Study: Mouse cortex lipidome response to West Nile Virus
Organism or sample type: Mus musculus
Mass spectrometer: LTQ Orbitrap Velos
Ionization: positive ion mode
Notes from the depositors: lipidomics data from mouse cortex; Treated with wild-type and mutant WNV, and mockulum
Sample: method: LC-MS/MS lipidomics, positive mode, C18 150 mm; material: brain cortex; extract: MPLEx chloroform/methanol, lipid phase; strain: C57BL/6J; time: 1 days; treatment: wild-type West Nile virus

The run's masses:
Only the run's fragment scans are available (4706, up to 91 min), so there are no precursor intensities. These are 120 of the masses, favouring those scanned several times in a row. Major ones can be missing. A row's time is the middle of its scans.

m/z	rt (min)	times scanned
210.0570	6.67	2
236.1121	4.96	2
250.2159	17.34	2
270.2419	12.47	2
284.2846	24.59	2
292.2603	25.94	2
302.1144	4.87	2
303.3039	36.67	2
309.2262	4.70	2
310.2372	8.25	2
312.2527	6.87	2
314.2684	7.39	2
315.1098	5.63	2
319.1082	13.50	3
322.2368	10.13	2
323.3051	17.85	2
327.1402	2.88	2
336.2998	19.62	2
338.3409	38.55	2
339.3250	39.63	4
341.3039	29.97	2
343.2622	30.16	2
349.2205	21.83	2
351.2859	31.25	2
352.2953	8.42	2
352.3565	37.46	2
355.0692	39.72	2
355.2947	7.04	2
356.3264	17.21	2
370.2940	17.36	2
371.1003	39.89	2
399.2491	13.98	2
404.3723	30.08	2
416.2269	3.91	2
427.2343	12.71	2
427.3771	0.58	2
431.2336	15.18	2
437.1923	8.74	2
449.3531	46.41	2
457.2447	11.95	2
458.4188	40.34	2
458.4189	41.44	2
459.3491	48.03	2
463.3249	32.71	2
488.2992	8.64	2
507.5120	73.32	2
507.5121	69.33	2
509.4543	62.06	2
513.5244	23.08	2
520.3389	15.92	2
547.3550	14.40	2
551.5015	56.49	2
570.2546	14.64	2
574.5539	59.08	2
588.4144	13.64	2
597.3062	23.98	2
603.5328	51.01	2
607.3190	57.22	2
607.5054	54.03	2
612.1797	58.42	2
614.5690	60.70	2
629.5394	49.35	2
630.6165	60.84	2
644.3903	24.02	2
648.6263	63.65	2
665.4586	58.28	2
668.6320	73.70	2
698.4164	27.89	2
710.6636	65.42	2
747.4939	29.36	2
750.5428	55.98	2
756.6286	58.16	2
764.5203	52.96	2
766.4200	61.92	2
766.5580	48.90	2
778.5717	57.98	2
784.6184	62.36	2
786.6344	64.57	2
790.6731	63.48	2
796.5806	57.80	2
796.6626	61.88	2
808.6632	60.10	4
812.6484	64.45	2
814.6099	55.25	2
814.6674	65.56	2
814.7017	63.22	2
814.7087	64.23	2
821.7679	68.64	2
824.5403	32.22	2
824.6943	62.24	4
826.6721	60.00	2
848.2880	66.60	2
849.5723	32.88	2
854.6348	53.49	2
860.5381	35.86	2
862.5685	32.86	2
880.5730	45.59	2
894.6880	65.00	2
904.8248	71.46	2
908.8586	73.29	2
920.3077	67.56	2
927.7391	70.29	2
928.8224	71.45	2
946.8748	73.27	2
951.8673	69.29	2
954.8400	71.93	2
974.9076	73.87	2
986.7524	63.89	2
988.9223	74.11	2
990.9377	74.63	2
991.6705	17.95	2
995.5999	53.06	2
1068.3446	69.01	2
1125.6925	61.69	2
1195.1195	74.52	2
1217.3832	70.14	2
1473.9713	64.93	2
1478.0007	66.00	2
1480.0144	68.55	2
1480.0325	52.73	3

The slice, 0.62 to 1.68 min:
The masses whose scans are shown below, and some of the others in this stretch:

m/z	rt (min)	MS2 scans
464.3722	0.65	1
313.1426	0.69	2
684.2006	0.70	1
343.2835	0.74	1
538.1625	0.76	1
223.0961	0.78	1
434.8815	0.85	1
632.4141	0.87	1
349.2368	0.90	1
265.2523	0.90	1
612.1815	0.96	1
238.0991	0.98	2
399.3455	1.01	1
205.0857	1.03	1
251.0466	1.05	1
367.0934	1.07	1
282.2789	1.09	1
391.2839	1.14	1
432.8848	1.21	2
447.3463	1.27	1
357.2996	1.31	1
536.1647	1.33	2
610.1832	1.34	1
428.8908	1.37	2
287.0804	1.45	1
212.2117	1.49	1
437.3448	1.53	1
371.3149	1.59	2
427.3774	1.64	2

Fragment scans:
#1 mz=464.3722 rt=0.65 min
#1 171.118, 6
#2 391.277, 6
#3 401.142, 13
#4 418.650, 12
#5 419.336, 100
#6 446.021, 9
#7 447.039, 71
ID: Tentative composition C28H50NO4+. This scan alone may not settle the call.

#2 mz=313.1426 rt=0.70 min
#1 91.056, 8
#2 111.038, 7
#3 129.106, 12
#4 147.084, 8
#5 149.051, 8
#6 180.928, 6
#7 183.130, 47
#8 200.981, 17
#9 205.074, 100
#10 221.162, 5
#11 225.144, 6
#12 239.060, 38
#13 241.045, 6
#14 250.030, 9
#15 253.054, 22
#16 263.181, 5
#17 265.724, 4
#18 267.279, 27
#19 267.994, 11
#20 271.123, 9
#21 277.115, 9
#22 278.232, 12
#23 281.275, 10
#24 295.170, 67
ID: Tentative composition C19H21O4+. This scan alone may not settle the call. Much of the strong signal is not assigned to this ion.

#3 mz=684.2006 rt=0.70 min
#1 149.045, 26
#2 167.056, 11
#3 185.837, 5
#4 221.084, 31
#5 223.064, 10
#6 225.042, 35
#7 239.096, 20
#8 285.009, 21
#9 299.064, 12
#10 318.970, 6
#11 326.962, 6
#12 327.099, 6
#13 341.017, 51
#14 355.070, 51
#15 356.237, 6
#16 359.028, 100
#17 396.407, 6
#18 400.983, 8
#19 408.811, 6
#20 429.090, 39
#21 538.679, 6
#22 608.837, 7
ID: Likely siloxane background ion. Confidence 0.95.

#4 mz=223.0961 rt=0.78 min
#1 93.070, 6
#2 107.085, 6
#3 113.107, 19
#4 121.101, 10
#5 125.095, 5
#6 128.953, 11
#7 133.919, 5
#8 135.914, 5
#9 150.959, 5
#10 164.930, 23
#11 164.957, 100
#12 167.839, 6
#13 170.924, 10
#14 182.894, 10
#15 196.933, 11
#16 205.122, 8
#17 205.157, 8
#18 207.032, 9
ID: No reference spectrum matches. Formula: undetermined. Low-mass fragments fit 121.101 C9H13+, 113.107 C6H13N2+, 93.070 C7H9+.

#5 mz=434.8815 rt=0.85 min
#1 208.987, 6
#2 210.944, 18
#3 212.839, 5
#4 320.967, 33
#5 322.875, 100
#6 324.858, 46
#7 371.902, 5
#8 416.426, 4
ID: Likely inorganic or metal-containing ion. This scan alone may not settle the call. Confidence 0.78.

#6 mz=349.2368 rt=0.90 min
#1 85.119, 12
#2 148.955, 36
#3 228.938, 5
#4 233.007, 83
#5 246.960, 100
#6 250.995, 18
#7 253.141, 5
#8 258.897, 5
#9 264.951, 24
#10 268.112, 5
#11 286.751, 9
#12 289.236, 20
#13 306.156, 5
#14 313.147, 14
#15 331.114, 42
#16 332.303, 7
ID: Tentative composition C21H33O4+. This scan alone may not settle the call. Much of the strong signal is not assigned to this ion.

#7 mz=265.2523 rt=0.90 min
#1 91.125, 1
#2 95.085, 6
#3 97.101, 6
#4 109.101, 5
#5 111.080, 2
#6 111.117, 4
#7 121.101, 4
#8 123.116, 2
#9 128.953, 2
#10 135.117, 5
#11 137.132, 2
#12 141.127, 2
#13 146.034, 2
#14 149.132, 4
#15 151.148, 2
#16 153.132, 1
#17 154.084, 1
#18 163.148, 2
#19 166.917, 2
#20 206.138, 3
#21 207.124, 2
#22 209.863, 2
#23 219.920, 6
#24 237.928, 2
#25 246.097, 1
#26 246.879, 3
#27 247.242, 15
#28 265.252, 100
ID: The ion is C18H33O+. Confidence 1.00.
Peak formulas, by exact mass:
  m/z 265.252 C18H33O+ (precursor)
  m/z 247.242 C18H31+ loss of H2O
  m/z 163.148 C12H19+ loss of C6H14O
  m/z 151.148 C11H19+ loss of C7H14O
  m/z 149.132 C11H17+ loss of C7H16O
  m/z 141.127 C9H17O+ loss of C9H16
  m/z 137.132 C10H17+ loss of C8H16O
  m/z 135.117 C10H15+ loss of C8H18O
  m/z 123.116 C9H15+ loss of C9H18O
  m/z 121.101 C9H13+ loss of C9H20O
  m/z 111.117 C8H15+ loss of C10H18O
  m/z 111.080 C7H11O+ loss of C11H22
  m/z 109.101 C8H13+ loss of C10H20O
  m/z 97.101 C7H13+ loss of C11H20O
  m/z 95.085 C7H11+ loss of C11H22O

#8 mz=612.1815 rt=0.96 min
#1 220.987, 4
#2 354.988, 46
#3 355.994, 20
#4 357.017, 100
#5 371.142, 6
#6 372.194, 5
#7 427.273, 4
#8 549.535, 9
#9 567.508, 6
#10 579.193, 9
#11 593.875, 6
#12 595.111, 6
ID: Likely siloxane background ion. This scan alone may not settle the call. Confidence 0.93.

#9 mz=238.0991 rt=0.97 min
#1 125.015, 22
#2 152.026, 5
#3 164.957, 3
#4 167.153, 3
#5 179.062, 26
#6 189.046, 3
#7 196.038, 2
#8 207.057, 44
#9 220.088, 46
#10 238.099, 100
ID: [M+H]+ of C13H16ClNO: Ketamine, CNC1(c2ccccc2Cl)CCCCC1=O, or an isomer much like it. Confidence 0.94. Likely class: Benzene and substituted derivatives.
Peak formulas, by exact mass:
  m/z 238.099 C13H17ClNO+ (precursor)
  m/z 220.088 C13H15ClN+ loss of H2O
  m/z 207.057 C12H12ClO+ loss of CH5N
  m/z 189.046 C12H10Cl+
  m/z 179.062 C11H12Cl+ loss of C2H5NO
  m/z 152.026 C8H7ClN+ loss of C5H10O
  m/z 125.015 C7H6Cl+ loss of C6H11NO
Chance of each structure for C13H16ClNO [M+H]+:
  46% Ketamine, CNC1(c2ccccc2Cl)CCCCC1=O
  54% none of these

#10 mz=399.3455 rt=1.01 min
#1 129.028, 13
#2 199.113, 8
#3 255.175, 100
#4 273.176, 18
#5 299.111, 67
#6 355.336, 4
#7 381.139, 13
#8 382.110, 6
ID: The ion is C24H47O4+. This scan alone may not settle the call. Much of the strong signal is not assigned to this ion.

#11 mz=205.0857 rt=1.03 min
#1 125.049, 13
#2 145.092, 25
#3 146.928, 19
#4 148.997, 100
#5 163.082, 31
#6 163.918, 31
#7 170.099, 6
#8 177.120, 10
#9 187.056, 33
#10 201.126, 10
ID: Likely inorganic or metal-containing ion. This scan alone may not settle the call. Confidence 0.78.

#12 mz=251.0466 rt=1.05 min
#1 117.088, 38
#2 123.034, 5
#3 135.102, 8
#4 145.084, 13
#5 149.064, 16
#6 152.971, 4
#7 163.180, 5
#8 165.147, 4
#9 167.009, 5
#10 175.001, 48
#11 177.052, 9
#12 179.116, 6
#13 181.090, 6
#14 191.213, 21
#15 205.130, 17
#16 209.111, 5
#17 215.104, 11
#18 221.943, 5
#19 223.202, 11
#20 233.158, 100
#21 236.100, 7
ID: Likely inorganic or metal-containing ion. This scan alone may not settle the call. Confidence 0.78.

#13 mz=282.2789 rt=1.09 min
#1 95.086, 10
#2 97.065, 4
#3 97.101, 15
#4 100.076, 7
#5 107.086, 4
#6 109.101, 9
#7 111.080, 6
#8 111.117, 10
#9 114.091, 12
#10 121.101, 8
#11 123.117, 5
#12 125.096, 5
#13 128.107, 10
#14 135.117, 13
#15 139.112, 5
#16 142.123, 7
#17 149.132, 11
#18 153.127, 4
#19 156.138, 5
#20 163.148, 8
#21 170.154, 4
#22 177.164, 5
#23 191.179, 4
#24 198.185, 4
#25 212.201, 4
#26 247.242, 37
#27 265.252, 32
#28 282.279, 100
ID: Tentatively the lipid FA 18:1 amide (C18H35NO, [M+H]+). Confidence 0.50.
Peak formulas, by exact mass:
  m/z 282.279 C18H36NO+ (precursor)
  m/z 265.252 C18H33O+ loss of NH3
  m/z 247.242 C18H31+ loss of H2O + NH3
  m/z 212.201 C13H26NO+ loss of C5H10
  m/z 198.185 C12H24NO+ loss of C6H12
  m/z 170.154 C10H20NO+ loss of C8H16
  m/z 156.138 C9H18NO+ loss of C9H18
  m/z 153.127 C10H17O+ loss of C8H19N
  m/z 149.132 C11H17+
  m/z 142.123 C8H16NO+ loss of C10H20
  m/z 139.112 C9H15O+ loss of C9H21N
  m/z 135.117 C10H15+
  m/z 128.107 C7H14NO+ loss of C11H22
  m/z 125.096 C8H13O+ loss of C10H23N
  m/z 123.117 C9H15+ loss of C9H21NO
  m/z 121.101 C9H13+
  m/z 114.091 C6H12NO+ loss of C12H24
  m/z 111.117 C8H15+ loss of C10H21NO
  m/z 111.080 C7H11O+ loss of C11H25N
  m/z 109.101 C8H13+ loss of C10H23NO
  m/z 107.086 C8H11+
  m/z 100.076 C5H10NO+ loss of C13H26
  m/z 97.101 C7H13+ loss of C11H23NO
  m/z 97.065 C6H9O+ loss of C12H27N
  m/z 95.086 C7H11+ loss of C11H25NO

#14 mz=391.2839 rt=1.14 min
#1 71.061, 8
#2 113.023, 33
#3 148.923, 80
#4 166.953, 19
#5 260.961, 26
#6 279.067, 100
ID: Tentative composition C24H39O4+. This scan alone may not settle the call. Much of the strong signal is not assigned to this ion.

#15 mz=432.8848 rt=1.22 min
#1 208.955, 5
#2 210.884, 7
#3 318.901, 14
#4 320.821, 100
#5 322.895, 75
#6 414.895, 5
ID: Likely inorganic or metal-containing ion. Confidence 0.65.

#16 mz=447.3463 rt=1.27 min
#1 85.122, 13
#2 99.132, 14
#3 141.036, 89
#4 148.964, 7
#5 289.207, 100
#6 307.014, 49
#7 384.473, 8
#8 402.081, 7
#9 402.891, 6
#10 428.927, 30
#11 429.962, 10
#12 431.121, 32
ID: Tentative composition C28H47O4+. This scan alone may not settle the call. Much of the strong signal is not assigned to this ion.

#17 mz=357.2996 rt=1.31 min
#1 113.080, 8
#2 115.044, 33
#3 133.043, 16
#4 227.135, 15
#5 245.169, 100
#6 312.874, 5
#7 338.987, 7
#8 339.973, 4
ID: Tentative composition C21H41O4+. This scan alone may not settle the call. Much of the strong signal is not assigned to this ion.

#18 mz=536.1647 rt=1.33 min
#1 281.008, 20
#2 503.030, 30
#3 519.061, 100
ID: Likely siloxane background ion. This scan alone may not settle the call. Confidence 0.93.

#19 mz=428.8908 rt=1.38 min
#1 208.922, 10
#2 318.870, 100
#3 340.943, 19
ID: The ion is C9H16Cl6O4P+. This scan alone may not settle the call. Much of the strong signal is not assigned to this ion.

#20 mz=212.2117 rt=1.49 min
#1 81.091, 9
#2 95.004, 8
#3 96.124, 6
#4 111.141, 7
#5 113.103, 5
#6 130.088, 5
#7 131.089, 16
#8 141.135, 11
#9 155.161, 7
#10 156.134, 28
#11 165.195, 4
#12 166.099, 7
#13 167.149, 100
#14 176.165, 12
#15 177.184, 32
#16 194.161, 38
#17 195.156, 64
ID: Tentative composition C12H26N3+. This spectrum alone may not be enough to confirm it. Much of the strong signal is not assigned to this ion.

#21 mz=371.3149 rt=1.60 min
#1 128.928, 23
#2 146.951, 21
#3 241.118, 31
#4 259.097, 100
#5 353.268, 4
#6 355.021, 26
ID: The ion is C22H43O4+. This scan alone may not settle the call. Much of the strong signal is not assigned to this ion.

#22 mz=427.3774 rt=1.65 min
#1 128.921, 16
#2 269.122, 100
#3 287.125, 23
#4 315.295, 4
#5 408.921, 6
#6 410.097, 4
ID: The ion is C26H51O4+. This scan alone may not settle the call. Much of the strong signal is not assigned to this ion.

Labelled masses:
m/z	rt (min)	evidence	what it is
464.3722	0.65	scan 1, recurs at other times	tentatively C28H50NO4+ (perhaps background, or a peak's tail)
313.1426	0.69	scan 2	tentatively C19H21O4+ (the spectrum may be mixed)
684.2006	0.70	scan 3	probably a siloxane background ion
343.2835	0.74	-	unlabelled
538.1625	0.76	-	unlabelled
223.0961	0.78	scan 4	unlabelled
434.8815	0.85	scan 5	probably an inorganic or metal-containing ion
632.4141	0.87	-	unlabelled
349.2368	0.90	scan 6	tentatively C21H33O4+ (the spectrum may be mixed)
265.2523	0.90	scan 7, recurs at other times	C18H33O+ (perhaps background, or a peak's tail)
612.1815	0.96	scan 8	probably a siloxane background ion
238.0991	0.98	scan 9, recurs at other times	Ketamine or an isomer, C13H16ClNO [M+H]+ (perhaps background, or a peak's tail)
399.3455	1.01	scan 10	probably C24H47O4+ (the spectrum may be mixed)
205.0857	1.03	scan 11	probably an inorganic or metal-containing ion
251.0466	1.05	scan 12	probably an inorganic or metal-containing ion
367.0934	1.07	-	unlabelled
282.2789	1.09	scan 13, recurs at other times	tentatively FA 18:1 amide, C18H35NO [M+H]+, usually a lab contaminant (perhaps background, or a peak's tail)
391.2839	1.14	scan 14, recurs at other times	tentatively C24H39O4+ (the spectrum may be mixed) (perhaps background, or a peak's tail)
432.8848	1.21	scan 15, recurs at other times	probably an inorganic or metal-containing ion (perhaps background, or a peak's tail)
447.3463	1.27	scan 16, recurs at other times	tentatively C28H47O4+ (the spectrum may be mixed) (perhaps background, or a peak's tail)
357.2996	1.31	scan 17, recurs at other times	tentatively C21H41O4+ (the spectrum may be mixed) (perhaps background, or a peak's tail)
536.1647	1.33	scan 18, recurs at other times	probably a siloxane background ion (perhaps background, or a peak's tail)
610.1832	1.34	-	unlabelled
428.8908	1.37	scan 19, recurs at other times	probably C9H16Cl6O4P+ (the spectrum may be mixed) (perhaps background, or a peak's tail)
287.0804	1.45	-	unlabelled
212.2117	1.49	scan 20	tentatively C12H26N3+ (the spectrum may be mixed)
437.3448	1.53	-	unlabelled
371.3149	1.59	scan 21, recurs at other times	probably C22H43O4+ (the spectrum may be mixed) (perhaps background, or a peak's tail)
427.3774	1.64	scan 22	probably C26H51O4+ (the spectrum may be mixed)